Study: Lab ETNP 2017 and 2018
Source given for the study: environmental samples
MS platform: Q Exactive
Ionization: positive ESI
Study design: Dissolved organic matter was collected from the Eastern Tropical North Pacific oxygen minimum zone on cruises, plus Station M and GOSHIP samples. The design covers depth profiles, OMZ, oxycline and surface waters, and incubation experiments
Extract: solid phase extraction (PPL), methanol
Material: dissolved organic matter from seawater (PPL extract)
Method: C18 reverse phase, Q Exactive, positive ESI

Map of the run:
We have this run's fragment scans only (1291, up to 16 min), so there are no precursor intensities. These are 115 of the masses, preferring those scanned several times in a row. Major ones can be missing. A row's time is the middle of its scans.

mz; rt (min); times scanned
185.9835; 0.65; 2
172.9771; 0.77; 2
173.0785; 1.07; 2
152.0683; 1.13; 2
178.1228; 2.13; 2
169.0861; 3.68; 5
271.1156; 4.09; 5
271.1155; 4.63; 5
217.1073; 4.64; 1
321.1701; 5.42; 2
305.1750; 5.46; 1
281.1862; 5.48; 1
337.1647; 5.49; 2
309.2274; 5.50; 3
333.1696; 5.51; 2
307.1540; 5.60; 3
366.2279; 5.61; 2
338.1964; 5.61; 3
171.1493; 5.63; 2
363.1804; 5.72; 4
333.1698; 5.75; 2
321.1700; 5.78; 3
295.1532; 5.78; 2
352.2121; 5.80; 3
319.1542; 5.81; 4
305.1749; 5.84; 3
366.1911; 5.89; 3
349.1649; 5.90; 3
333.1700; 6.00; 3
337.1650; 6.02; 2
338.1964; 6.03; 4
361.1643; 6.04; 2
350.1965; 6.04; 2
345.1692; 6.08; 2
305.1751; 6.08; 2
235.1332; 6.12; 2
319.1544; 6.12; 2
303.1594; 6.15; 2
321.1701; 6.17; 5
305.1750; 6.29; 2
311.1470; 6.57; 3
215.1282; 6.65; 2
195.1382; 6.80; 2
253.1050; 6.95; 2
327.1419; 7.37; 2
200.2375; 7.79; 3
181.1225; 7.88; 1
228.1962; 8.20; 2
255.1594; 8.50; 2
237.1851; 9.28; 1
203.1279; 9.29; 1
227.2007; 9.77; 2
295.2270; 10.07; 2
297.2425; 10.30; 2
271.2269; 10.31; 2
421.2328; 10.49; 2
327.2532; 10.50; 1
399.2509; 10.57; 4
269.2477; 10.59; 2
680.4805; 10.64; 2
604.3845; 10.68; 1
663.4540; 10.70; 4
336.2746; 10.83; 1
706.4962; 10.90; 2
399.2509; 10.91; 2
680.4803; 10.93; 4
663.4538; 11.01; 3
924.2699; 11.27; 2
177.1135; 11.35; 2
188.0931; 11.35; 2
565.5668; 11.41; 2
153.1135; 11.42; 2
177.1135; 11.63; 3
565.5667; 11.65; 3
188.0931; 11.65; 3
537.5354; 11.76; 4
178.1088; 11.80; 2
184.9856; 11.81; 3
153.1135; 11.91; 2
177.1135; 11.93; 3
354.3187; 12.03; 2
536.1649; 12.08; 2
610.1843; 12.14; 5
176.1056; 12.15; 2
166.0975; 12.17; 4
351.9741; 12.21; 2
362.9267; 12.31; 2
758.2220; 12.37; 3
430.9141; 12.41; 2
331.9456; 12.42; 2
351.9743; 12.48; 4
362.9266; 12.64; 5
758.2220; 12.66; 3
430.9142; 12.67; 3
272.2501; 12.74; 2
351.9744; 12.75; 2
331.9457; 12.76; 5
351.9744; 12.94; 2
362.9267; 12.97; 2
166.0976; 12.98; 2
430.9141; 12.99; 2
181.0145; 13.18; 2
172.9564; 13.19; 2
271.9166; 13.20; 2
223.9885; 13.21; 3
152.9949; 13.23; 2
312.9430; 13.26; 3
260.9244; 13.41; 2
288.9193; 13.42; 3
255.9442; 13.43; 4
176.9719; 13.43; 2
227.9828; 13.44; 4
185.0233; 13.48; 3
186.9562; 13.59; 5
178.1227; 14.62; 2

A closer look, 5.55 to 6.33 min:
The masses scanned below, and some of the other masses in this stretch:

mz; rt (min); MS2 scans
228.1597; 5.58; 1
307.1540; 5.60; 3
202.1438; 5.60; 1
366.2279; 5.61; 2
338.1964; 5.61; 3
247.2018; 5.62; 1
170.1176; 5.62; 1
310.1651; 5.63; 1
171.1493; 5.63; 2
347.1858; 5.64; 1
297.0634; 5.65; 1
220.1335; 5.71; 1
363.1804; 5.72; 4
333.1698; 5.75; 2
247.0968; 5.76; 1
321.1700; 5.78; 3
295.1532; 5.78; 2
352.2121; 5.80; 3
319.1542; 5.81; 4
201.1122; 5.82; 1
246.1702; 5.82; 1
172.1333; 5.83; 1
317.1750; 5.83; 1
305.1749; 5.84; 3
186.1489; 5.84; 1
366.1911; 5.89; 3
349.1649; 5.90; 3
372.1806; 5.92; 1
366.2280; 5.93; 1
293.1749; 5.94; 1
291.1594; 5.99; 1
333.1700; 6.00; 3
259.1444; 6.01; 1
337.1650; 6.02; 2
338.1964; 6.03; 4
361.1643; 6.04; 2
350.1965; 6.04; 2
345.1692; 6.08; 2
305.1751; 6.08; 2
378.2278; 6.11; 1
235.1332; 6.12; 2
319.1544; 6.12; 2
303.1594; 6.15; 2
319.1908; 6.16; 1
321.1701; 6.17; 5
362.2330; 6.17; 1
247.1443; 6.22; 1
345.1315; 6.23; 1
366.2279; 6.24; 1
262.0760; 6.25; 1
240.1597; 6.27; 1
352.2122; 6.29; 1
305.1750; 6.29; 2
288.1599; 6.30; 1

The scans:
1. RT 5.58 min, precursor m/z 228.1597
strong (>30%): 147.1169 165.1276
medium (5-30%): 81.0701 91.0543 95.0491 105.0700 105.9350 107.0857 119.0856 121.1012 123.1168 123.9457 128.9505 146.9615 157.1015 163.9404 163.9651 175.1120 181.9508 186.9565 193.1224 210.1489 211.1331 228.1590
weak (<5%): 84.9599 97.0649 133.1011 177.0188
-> Composition C12H22NO3+; not identified further.
Peaks:
  228.1590 C12H22NO3+ precursor
  211.1331 C12H19O3+ loss of NH3
  210.1489 C12H20NO2+ loss of H2O
  193.1224 C12H17O2+ loss of H2O + NH3
  175.1120 C12H15O+ loss of 2 H2O + NH3
  165.1276 C11H17O+ loss of CH5NO2
  157.1015 C12H13+
  147.1169 C11H15+
  133.1011 C10H13+
  123.1168 C9H15+ loss of C3H7NO3
  121.1012 C9H13+ loss of C3H9NO3
  119.0856 C9H11+
  107.0857 C8H11+ loss of C4H11NO3
  105.0700 C8H9+
  97.0649 C6H9O+ loss of C6H13NO2
  95.0491 C6H7O+ loss of C6H15NO2
  91.0543 C7H7+
  81.0701 C6H9+ loss of C6H13NO3

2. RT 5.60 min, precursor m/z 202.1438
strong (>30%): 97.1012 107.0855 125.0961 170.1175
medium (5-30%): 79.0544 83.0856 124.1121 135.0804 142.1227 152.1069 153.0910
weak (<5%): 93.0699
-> Composition C10H20NO3+; not identified further. Class: Fatty Acyls.
Peaks:
  170.1175 C9H16NO2+ loss of CH4O
  153.0910 C9H13O2+
  152.1069 C9H14NO+
  142.1227 C8H16NO+ loss of C2H4O2
  135.0804 C9H11O+
  125.0961 C8H13O+ loss of C2H7NO2
  124.1121 C8H14N+ loss of C2H6O3
  107.0855 C8H11+
  97.1012 C7H13+ loss of C3H7NO3
  93.0699 C7H9+
  83.0856 C6H11+ loss of C4H9NO3
  79.0544 C6H7+

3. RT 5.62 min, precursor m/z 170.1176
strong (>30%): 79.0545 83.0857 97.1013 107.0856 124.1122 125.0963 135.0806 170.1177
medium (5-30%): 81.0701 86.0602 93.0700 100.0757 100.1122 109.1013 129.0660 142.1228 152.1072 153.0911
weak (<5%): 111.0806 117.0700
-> Composition C9H16NO2+; not identified further. May be an in-source fragment.
Peaks:
  170.1177 C9H16NO2+ precursor
  153.0911 C9H13O2+ loss of NH3
  152.1072 C9H14NO+ loss of H2O
  142.1228 C8H16NO+ loss of CO
  135.0806 C9H11O+ loss of H2O + NH3
  125.0963 C8H13O+ loss of CH3NO
  124.1122 C8H14N+ loss of CH2O2
  117.0700 C9H9+ loss of 2 H2O + NH3
  111.0806 C7H11O+ loss of C2H5NO
  109.1013 C8H13+ loss of CH3NO2
  107.0856 C8H11+ loss of CH5NO2
  100.1122 C6H14N+ loss of C3H2O2
  100.0757 C5H10NO+ loss of C4H6O
  97.1013 C7H13+ loss of C2H3NO2
  93.0700 C7H9+ loss of C2H7NO2
  86.0602 C4H8NO+ loss of C5H8O
  83.0857 C6H11+ loss of C3H5NO2
  81.0701 C6H9+ loss of C3H7NO2
  79.0545 C6H7+ loss of C3H9NO2

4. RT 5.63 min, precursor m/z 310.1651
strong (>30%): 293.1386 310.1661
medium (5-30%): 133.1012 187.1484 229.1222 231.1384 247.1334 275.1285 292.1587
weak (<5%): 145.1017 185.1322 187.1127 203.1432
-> Composition C16H24NO5+; not identified further.
Peaks:
  310.1661 C16H24NO5+ precursor
  293.1386 C16H21O5+ loss of NH3
  275.1285 C16H19O4+ loss of H2O + NH3
  247.1334 C15H19O3+ loss of CH5NO2
  231.1384 C15H19O2+ loss of CH5NO3
  229.1222 C15H17O2+
  203.1432 C14H19O+ loss of C2H5NO4
  187.1484 C14H19+ loss of C2H5NO5
  187.1127 C13H15O+ loss of C3H9NO4
  185.1322 C14H17+ loss of C2H7NO5
  145.1017 C11H13+ loss of C5H11NO5
  133.1012 C10H13+ loss of C6H11NO5

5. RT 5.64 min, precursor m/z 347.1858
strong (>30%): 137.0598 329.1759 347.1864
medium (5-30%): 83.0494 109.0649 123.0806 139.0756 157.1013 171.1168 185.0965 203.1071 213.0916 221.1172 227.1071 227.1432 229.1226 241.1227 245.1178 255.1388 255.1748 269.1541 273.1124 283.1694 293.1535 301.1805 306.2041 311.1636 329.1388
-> Composition C20H27O5+; not identified further.
Peaks:
  347.1864 C20H27O5+ precursor
  329.1759 C20H25O4+ loss of H2O
  311.1636 C20H23O3+ loss of 2 H2O
  301.1805 C19H25O3+ loss of CH2O2
  293.1535 C20H21O2+ loss of 3 H2O
  283.1694 C19H23O2+ loss of CH2O2 + H2O
  273.1124 C16H17O4+ loss of C4H10O
  269.1541 C18H21O2+ loss of C2H6O3
  255.1748 C18H23O+ loss of C2H4O4
  255.1388 C17H19O2+ loss of C3H8O3
  245.1178 C15H17O3+ loss of C5H10O2
  241.1227 C16H17O2+ loss of C4H10O3
  229.1226 C15H17O2+ loss of C5H10O3
  227.1432 C16H19O+ loss of C4H8O4
  227.1071 C15H15O2+ loss of C5H12O3
  221.1172 C13H17O3+ loss of C7H10O2
  213.0916 C14H13O2+ loss of C6H14O3
  203.1071 C13H15O2+ loss of C7H12O3
  185.0965 C13H13O+ loss of C7H14O4
  171.1168 C13H15+ loss of C7H12O5
  157.1013 C12H13+ loss of C8H14O5
  139.0756 C8H11O2+
  137.0598 C8H9O2+
  123.0806 C8H11O+
  109.0649 C7H9O+
  83.0494 C5H7O+

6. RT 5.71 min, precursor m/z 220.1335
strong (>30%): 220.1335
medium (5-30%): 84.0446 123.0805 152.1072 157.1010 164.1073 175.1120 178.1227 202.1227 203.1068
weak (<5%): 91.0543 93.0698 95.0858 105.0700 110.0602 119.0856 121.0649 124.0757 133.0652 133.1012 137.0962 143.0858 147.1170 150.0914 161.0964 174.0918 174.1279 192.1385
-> Composition C13H18NO2+; not identified further.
Peaks:
  220.1335 C13H18NO2+ precursor
  203.1068 C13H15O2+ loss of NH3
  202.1227 C13H16NO+ loss of H2O
  192.1385 C12H18NO+ loss of CO
  178.1227 C11H16NO+ loss of C2H2O
  175.1120 C12H15O+ loss of CH3NO
  174.1279 C12H16N+ loss of CH2O2
  174.0918 C11H12NO+ loss of C2H6O
  164.1073 C10H14NO+ loss of C3H4O
  161.0964 C11H13O+ loss of C2H5NO
  157.1010 C12H13+ loss of CH5NO2
  152.1072 C9H14NO+ loss of C4H4O
  150.0914 C9H12NO+ loss of C4H6O
  147.1170 C11H15+ loss of C2H3NO2
  143.0858 C11H11+ loss of C2H7NO2
  137.0962 C9H13O+ loss of C4H5NO
  133.1012 C10H13+ loss of C3H5NO2
  133.0652 C9H9O+ loss of C4H9NO
  124.0757 C7H10NO+ loss of C6H8O
  123.0805 C8H11O+ loss of C5H7NO
  121.0649 C8H9O+ loss of C5H9NO
  119.0856 C9H11+ loss of C4H7NO2
  110.0602 C6H8NO+ loss of C7H10O
  105.0700 C8H9+ loss of C5H9NO2
  95.0858 C7H11+ loss of C6H7NO2
  93.0698 C7H9+ loss of C6H9NO2
  91.0543 C7H7+ loss of C6H11NO2
  84.0446 C4H6NO+ loss of C9H12O

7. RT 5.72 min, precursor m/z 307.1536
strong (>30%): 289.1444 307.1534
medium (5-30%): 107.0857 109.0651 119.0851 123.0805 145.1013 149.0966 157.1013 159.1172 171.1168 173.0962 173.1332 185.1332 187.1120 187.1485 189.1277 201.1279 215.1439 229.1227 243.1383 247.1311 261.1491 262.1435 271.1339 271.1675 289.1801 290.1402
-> Composition C17H23O5+; not identified further.
Peaks:
  307.1534 C17H23O5+ precursor
  289.1444 C17H21O4+ loss of H2O
  271.1339 C17H19O3+ loss of 2 H2O
  261.1491 C16H21O3+ loss of CH2O2
  243.1383 C16H19O2+ loss of CH2O2 + H2O
  229.1227 C15H17O2+ loss of C2H6O3
  215.1439 C15H19O+ loss of C2H4O4
  201.1279 C14H17O+ loss of C3H6O4
  189.1277 C13H17O+ loss of C4H6O4
  187.1485 C14H19+ loss of C3H4O5
  187.1120 C13H15O+ loss of C4H8O4
  185.1332 C14H17+ loss of C3H6O5
  173.1332 C13H17+ loss of C4H6O5
  173.0962 C12H13O+ loss of C5H10O4
  171.1168 C13H15+ loss of C4H8O5
  159.1172 C12H15+ loss of C5H8O5
  157.1013 C12H13+ loss of C5H10O5
  149.0966 C10H13O+ loss of C7H10O4
  145.1013 C11H13+ loss of C6H10O5
  123.0805 C8H11O+ loss of C9H12O4
  119.0851 C9H11+ loss of C8H12O5
  109.0651 C7H9O+ loss of C10H14O4
  107.0857 C8H11+

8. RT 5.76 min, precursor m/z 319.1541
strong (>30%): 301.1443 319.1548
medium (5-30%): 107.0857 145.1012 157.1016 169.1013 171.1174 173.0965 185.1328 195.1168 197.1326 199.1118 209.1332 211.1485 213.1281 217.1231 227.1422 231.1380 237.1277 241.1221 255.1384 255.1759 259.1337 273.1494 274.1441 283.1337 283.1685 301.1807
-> Composition C18H23O5+; not identified further.
Peaks:
  319.1548 C18H23O5+ precursor
  301.1443 C18H21O4+ loss of H2O
  283.1337 C18H19O3+ loss of 2 H2O
  273.1494 C17H21O3+ loss of CH2O2
  259.1337 C16H19O3+ loss of C2H4O2
  255.1384 C17H19O2+ loss of CH2O2 + H2O
  241.1221 C16H17O2+ loss of C2H6O3
  237.1277 C17H17O+
  231.1380 C15H19O2+ loss of C3H4O3
  217.1231 C14H17O2+ loss of C4H6O3
  213.1281 C15H17O+ loss of C3H6O4
  211.1485 C16H19+ loss of C2H4O5
  209.1332 C16H17+ loss of C2H6O5
  199.1118 C14H15O+ loss of C4H8O4
  197.1326 C15H17+ loss of C3H6O5
  195.1168 C15H15+ loss of C3H8O5
  185.1328 C14H17+ loss of C4H6O5
  173.0965 C12H13O+ loss of C6H10O4
  171.1174 C13H15+ loss of C5H8O5
  169.1013 C13H13+ loss of C5H10O5
  157.1016 C12H13+ loss of C6H10O5
  145.1012 C11H13+ loss of C7H10O5
  107.0857 C8H11+

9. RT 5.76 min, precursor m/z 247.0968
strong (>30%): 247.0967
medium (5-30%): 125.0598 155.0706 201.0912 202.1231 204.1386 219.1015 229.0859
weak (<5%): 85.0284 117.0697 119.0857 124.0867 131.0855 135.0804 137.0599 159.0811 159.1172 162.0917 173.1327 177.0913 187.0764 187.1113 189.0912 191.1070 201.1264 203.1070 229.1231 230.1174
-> Composition C14H15O4+; not identified further.
Peaks:
  247.0967 C14H15O4+ precursor
  229.0859 C14H13O3+ loss of H2O
  219.1015 C13H15O3+ loss of CO
  203.1070 C13H15O2+ loss of CO2
  201.0912 C13H13O2+ loss of CH2O2
  191.1070 C12H15O2+ loss of C2O2
  189.0912 C12H13O2+ loss of C2H2O2
  187.0764 C12H11O2+ loss of C2H4O2
  177.0913 C11H13O2+ loss of C3H2O2
  159.1172 C12H15+ loss of C2O4
  159.0811 C11H11O+ loss of C3H4O3
  155.0706 C8H11O3+ loss of C6H4O
  137.0599 C8H9O2+ loss of C6H6O2
  135.0804 C9H11O+ loss of C5H4O3
  131.0855 C10H11+ loss of C4H4O4
  125.0598 C7H9O2+ loss of C7H6O2
  119.0857 C9H11+ loss of C5H4O4
  117.0697 C9H9+ loss of C5H6O4
  85.0284 C4H5O2+ loss of C10H10O2

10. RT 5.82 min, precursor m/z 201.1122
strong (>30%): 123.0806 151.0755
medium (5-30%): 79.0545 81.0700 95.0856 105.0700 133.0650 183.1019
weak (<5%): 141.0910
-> Composition C10H17O4+; not identified further.
Peaks:
  183.1019 C10H15O3+ loss of H2O
  151.0755 C9H11O2+
  141.0910 C8H13O2+ loss of C2H4O2
  133.0650 C9H9O+
  123.0806 C8H11O+ loss of C2H6O3
  105.0700 C8H9+
  95.0856 C7H11+ loss of C3H6O4
  81.0700 C6H9+ loss of C4H8O4
  79.0545 C6H7+ loss of C4H10O4

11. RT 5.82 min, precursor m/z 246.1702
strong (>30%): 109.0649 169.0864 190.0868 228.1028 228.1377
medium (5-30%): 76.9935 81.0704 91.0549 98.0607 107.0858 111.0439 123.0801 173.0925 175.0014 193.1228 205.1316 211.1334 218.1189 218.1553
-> Composition C12H24NO4+; not identified further.
Peaks:
  211.1334 C12H19O3+ loss of H2O + NH3
  193.1228 C12H17O2+ loss of 2 H2O + NH3
  169.0864 C9H13O3+
  123.0801 C8H11O+
  111.0439 C6H7O2+
  109.0649 C7H9O+
  107.0858 C8H11+
  98.0607 C5H8NO+ loss of C7H16O3
  91.0549 C7H7+
  81.0704 C6H9+ loss of C6H15NO4

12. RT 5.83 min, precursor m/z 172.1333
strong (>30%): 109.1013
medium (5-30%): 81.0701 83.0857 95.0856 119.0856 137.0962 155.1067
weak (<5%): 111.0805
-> Ion C9H18NO2+, likely [M+NH4]+ of C9H14O2; structure open.
Peaks:
  155.1067 C9H15O2+ loss of NH3
  137.0962 C9H13O+ loss of H2O + NH3
  119.0856 C9H11+ loss of 2 H2O + NH3
  111.0805 C7H11O+ loss of C2H7NO
  109.1013 C8H13+ loss of CH5NO2
  95.0856 C7H11+ loss of C2H7NO2
  83.0857 C6H11+ loss of C3H7NO2
  81.0701 C6H9+ loss of C3H9NO2

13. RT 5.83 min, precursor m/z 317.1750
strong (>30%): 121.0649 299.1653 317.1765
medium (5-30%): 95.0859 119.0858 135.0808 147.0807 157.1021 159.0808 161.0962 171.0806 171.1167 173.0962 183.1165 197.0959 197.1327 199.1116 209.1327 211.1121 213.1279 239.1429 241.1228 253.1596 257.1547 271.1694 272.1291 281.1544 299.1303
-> Level 3: related to the [M+H]+ ion of adrenosterone, CC12CC(=O)C3C(CCC4=CC(=O)CCC43C)C1CCC2=O, with +O (+15.9949 Da). 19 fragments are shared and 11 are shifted. Likely C19H24O4, observed as [M+H]+. The scaffold is a hypothesis.
Peaks:
  317.1765 C19H25O4+ precursor
  299.1653 C19H23O3+ loss of H2O
  281.1544 C19H21O2+ loss of 2 H2O
  271.1694 C18H23O2+ loss of CH2O2
  257.1547 C17H21O2+ loss of C2H4O2
  253.1596 C18H21O+ loss of CH2O2 + H2O
  241.1228 C16H17O2+ loss of C3H8O2
  239.1429 C17H19O+ loss of C2H6O3
  213.1279 C15H17O+ loss of C4H8O3
  211.1121 C15H15O+ loss of C4H10O3
  199.1116 C14H15O+ loss of C5H10O3
  197.1327 C15H17+ loss of C4H8O4
  197.0959 C14H13O+ loss of C5H12O3
  183.1165 C14H15+ loss of C5H10O4
  173.0962 C12H13O+ loss of C7H12O3
  171.0806 C12H11O+ loss of C7H14O3
  161.0962 C11H13O+ loss of C8H12O3
  159.0808 C11H11O+ loss of C8H14O3
  157.1021 C12H13+ loss of C7H12O4
  147.0807 C10H11O+ loss of C9H14O3
  135.0808 C9H11O+ loss of C10H14O3
  121.0649 C8H9O+ loss of C11H16O3
  95.0859 C7H11+

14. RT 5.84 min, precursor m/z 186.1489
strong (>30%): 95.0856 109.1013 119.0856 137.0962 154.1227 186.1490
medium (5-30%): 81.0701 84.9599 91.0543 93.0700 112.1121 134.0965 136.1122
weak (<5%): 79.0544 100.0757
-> Composition C10H20NO2+; not identified further.
Peaks:
  186.1490 C10H20NO2+ precursor
  154.1227 C9H16NO+ loss of CH4O
  137.0962 C9H13O+
  136.1122 C9H14N+
  134.0965 C9H12N+
  119.0856 C9H11+
  112.1121 C7H14N+ loss of C3H6O2
  109.1013 C8H13+ loss of C2H7NO2
  100.0757 C5H10NO+ loss of C5H10O
  95.0856 C7H11+ loss of C3H9NO2
  93.0700 C7H9+
  91.0543 C7H7+
  81.0701 C6H9+ loss of C4H11NO2
  79.0544 C6H7+

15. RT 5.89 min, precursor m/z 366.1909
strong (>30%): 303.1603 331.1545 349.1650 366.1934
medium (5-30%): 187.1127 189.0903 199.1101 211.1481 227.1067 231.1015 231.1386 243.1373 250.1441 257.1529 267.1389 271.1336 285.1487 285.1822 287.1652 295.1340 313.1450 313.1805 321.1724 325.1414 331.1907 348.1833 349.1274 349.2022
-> Composition C19H28NO6+; not identified further.
Peaks:
  366.1934 C19H28NO6+ precursor
  349.1650 C19H25O6+ loss of NH3
  331.1545 C19H23O5+ loss of H2O + NH3
  313.1450 C19H21O4+ loss of 2 H2O + NH3
  303.1603 C18H23O4+ loss of CH5NO2
  295.1340 C19H19O3+
  287.1652 C18H23O3+ loss of CH5NO3
  285.1487 C18H21O3+
  271.1336 C17H19O3+
  267.1389 C18H19O2+
  250.1441 C14H20NO3+ loss of C5H8O3
  243.1373 C16H19O2+ loss of C3H9NO4
  231.1386 C15H19O2+ loss of C4H9NO4
  231.1015 C14H15O3+ loss of C5H13NO3
  211.1481 C16H19+ loss of C3H9NO6
  189.0903 C12H13O2+ loss of C7H15NO4
  187.1127 C13H15O+ loss of C6H13NO5

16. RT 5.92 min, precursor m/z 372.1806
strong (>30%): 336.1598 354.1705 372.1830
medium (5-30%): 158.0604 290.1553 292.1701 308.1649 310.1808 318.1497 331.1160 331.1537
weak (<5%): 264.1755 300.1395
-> Ion C21H26NO5+, likely [M+H]+ of C21H25NO5; structure open.
Peaks:
  372.1830 C21H26NO5+ precursor
  354.1705 C21H24NO4+ loss of H2O
  336.1598 C21H22NO3+ loss of 2 H2O
  331.1537 C19H23O5+ loss of C2H3N
  318.1497 C21H20NO2+ loss of 3 H2O
  310.1808 C20H24NO2+ loss of CH2O3
  308.1649 C20H22NO2+ loss of CH2O2 + H2O
  300.1395 C21H18NO+
  292.1701 C20H22NO+ loss of CH4O4
  290.1553 C20H20NO+
  264.1755 C19H22N+ loss of C2H4O5
  158.0604 C10H8NO+

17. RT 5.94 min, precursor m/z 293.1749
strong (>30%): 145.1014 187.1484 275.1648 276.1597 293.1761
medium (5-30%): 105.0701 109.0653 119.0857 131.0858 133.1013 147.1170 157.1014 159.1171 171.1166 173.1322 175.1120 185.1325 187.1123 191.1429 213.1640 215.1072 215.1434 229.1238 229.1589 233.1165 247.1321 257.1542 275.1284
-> Composition C17H25O4+; not identified further.
Peaks:
  293.1761 C17H25O4+ precursor
  275.1648 C17H23O3+ loss of H2O
  257.1542 C17H21O2+ loss of 2 H2O
  229.1589 C16H21O+ loss of CH2O2 + H2O
  215.1434 C15H19O+ loss of C2H6O3
  215.1072 C14H15O2+
  213.1640 C16H21+ loss of CH4O4
  191.1429 C13H19O+ loss of C4H6O3
  187.1484 C14H19+ loss of C3H6O4
  187.1123 C13H15O+ loss of C4H10O3
  185.1325 C14H17+ loss of C3H8O4
  175.1120 C12H15O+ loss of C5H10O3
  173.1322 C13H17+ loss of C4H8O4
  171.1166 C13H15+ loss of C4H10O4
  159.1171 C12H15+ loss of C5H10O4
  157.1014 C12H13+ loss of C5H12O4
  147.1170 C11H15+ loss of C6H10O4
  145.1014 C11H13+ loss of C6H12O4
  133.1013 C10H13+ loss of C7H12O4
  131.0858 C10H11+ loss of C7H14O4
  119.0857 C9H11+ loss of C8H14O4
  109.0653 C7H9O+ loss of C10H16O3
  105.0701 C8H9+ loss of C9H16O4
Structure candidates for C17H24O4 [M+H]+, most likely first:
  CC1CC2OC(=O)C3(C)CCCC(C)(C23)C12CCC(=O)O2 0.07
  C=CCC1C(=O)OC2OC3(C)CCC4C(C)CCC1C24O3 0.03
  something else 0.90

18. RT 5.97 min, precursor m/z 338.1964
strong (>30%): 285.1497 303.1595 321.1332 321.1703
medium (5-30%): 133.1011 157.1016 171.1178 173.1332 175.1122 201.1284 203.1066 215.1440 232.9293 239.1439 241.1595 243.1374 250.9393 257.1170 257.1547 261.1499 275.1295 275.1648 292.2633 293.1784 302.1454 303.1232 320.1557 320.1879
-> Ion C18H28NO5+, likely [M+NH4]+ of C18H24O5; structure open.
Peaks:
  321.1703 C18H25O5+ loss of NH3
  303.1595 C18H23O4+ loss of H2O + NH3
  285.1497 C18H21O3+ loss of 2 H2O + NH3
  275.1648 C17H23O3+ loss of CH5NO2
  257.1547 C17H21O2+
  257.1170 C16H17O3+
  243.1374 C16H19O2+
  241.1595 C17H21O+
  239.1439 C17H19O+
  215.1440 C15H19O+ loss of C3H9NO4
  203.1066 C13H15O2+ loss of C5H13NO3
  201.1284 C14H17O+ loss of C4H11NO4
  175.1122 C12H15O+ loss of C6H13NO4
  173.1332 C13H17+ loss of C5H11NO5
  171.1178 C13H15+ loss of C5H13NO5
  157.1016 C12H13+ loss of C6H15NO5
  133.1011 C10H13+

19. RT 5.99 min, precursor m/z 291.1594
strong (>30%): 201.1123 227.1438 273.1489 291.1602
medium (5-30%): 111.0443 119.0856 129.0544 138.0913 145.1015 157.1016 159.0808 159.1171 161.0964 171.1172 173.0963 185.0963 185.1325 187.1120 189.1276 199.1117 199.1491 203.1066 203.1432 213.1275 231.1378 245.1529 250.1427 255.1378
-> Composition C17H23O4+; not identified further.
Peaks:
  291.1602 C17H23O4+ precursor
  273.1489 C17H21O3+ loss of H2O
  255.1378 C17H19O2+ loss of 2 H2O
  231.1378 C15H19O2+ loss of C2H4O2
  227.1438 C16H19O+ loss of CH2O2 + H2O
  213.1275 C15H17O+ loss of C2H6O3
  203.1432 C14H19O+ loss of C3H4O3
  203.1066 C13H15O2+ loss of C4H8O2
  201.1123 C10H17O4+ loss of C7H6
  199.1491 C15H19+ loss of C2H4O4
  199.1117 C14H15O+ loss of C3H8O3
  189.1276 C13H17O+ loss of C4H6O3
  187.1120 C13H15O+ loss of C4H8O3
  185.1325 C14H17+ loss of C3H6O4
  185.0963 C13H13O+ loss of C4H10O3
  173.0963 C12H13O+ loss of C5H10O3
  171.1172 C13H15+ loss of C4H8O4
  161.0964 C11H13O+ loss of C6H10O3
  159.1171 C12H15+ loss of C5H8O4
  159.0808 C11H11O+ loss of C6H12O3
  157.1016 C12H13+ loss of C5H10O4
  145.1015 C11H13+ loss of C6H10O4
  129.0544 C6H9O3+ loss of C11H14O
  119.0856 C9H11+ loss of C8H12O4
  111.0443 C6H7O2+ loss of C11H16O2

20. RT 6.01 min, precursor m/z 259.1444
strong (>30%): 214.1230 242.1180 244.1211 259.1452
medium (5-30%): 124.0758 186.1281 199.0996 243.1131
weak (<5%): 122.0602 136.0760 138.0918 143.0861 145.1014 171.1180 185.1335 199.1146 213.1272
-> Composition C15H19N2O2+; not identified further.
Peaks:
  259.1452 C15H19N2O2+ precursor
  244.1211 C14H16N2O2+•
  243.1131 C14H15N2O2+ loss of CH4
  242.1180 C15H16NO2+ loss of NH3
  214.1230 C14H16NO+ loss of CH3NO
  186.1281 C13H16N+ loss of C2H3NO2
  185.1335 C14H17+ loss of CH2N2O2
  171.1180 C13H15+ loss of C2H4N2O2
  145.1014 C11H13+ loss of C4H6N2O2
  143.0861 C11H11+ loss of C4H8N2O2
  138.0918 C8H12NO+ loss of C7H7NO
  136.0760 C8H10NO+ loss of C7H9NO
  124.0758 C7H10NO+ loss of C8H9NO
  122.0602 C7H8NO+ loss of C8H11NO

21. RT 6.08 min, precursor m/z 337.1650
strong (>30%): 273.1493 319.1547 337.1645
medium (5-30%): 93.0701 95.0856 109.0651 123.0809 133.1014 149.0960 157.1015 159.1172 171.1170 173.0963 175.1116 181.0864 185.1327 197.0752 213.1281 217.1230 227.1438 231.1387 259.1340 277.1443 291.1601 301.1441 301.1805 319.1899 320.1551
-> Composition C18H25O6+; not identified further.
Peaks:
  337.1645 C18H25O6+ precursor
  319.1547 C18H23O5+ loss of H2O
  301.1441 C18H21O4+ loss of 2 H2O
  291.1601 C17H23O4+ loss of CH2O2
  277.1443 C16H21O4+ loss of C2H4O2
  273.1493 C17H21O3+ loss of CH2O2 + H2O
  259.1340 C16H19O3+ loss of C2H6O3
  231.1387 C15H19O2+ loss of C3H6O4
  227.1438 C16H19O+ loss of C2H6O5
  217.1230 C14H17O2+ loss of C4H8O4
  213.1281 C15H17O+ loss of C3H8O5
  185.1327 C14H17+ loss of C4H8O6
  181.0864 C10H13O3+ loss of C8H12O3
  175.1116 C12H15O+ loss of C6H10O5
  173.0963 C12H13O+ loss of C6H12O5
  171.1170 C13H15+ loss of C5H10O6
  159.1172 C12H15+ loss of C6H10O6
  157.1015 C12H13+ loss of C6H12O6
  149.0960 C10H13O+ loss of C8H12O5
  133.1014 C10H13+
  123.0809 C8H11O+
  109.0651 C7H9O+
  95.0856 C7H11+
  93.0701 C7H9+

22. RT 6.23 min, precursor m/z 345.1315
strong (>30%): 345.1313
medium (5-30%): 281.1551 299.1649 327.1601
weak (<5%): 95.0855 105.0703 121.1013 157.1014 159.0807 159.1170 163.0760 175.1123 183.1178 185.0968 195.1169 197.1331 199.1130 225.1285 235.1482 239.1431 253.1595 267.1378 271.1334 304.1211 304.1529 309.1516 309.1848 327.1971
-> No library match. No formula scored well. Small ions: 159.1170 C12H15+, 157.1014 C12H13+, 121.1013 C9H13+, 105.0703 C8H9+, 95.0855 C7H11+.

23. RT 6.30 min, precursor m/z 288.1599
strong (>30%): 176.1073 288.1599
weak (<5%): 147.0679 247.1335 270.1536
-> Composition C17H22NO3+; not identified further.
Peaks:
  288.1599 C17H22NO3+ precursor
  247.1335 C15H19O3+ loss of C2H3N
  176.1073 C11H14NO+ loss of C6H8O2

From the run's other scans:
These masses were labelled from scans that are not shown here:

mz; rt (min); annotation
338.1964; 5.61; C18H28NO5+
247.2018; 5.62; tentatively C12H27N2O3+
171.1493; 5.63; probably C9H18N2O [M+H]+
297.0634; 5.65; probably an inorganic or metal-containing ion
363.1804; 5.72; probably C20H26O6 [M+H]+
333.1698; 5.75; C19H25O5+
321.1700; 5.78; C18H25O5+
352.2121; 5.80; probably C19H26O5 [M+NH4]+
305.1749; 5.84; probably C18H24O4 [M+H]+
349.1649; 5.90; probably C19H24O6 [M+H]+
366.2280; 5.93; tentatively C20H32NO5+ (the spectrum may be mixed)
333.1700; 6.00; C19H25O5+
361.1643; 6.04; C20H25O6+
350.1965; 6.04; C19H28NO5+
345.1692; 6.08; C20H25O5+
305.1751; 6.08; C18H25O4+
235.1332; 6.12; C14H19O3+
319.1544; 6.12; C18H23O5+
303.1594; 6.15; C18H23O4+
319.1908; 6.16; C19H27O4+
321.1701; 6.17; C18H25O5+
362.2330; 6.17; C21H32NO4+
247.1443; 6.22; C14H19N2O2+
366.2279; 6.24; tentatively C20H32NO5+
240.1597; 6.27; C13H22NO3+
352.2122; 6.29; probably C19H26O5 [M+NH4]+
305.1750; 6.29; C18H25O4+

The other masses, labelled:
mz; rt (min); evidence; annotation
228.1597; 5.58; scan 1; C12H22NO3+
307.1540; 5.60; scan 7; C17H23O5+
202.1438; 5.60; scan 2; C10H20NO3+
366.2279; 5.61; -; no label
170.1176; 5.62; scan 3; C9H16NO2+
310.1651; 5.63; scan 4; C16H24NO5+
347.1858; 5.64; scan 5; C20H27O5+
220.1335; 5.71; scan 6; C13H18NO2+
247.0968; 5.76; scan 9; C14H15O4+
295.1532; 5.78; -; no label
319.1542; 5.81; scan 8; C18H23O5+
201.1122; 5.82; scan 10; C10H17O4+
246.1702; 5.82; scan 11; C12H24NO4+
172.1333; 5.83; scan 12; probably C9H14O2 [M+NH4]+
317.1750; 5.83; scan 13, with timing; probably [M+H-H2O]+ of the molecule that gives 352.2121 (C19H26O5)
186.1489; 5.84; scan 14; C10H20NO2+
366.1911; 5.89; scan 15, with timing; probably [M+NH4]+ of the molecule that gives 349.1649 (C19H24O6)
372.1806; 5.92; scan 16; probably C21H25NO5 [M+H]+
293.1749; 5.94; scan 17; C17H25O4+
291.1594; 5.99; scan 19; C17H23O4+
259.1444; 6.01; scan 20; C15H19N2O2+
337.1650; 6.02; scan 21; C18H25O6+
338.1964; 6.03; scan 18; probably C18H24O5 [M+NH4]+
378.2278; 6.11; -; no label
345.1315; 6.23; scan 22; no label
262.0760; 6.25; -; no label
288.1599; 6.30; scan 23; C17H22NO3+

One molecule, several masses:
- At 5.80 min, 2 masses probably come from one molecule, C19H26O5: 352.2121 [M+NH4]+ and 317.1750 [M+H-H2O]+.
- At 5.90 min, 2 masses probably come from one molecule, C19H24O6: 349.1649 [M+H]+ and 366.1911 [M+NH4]+.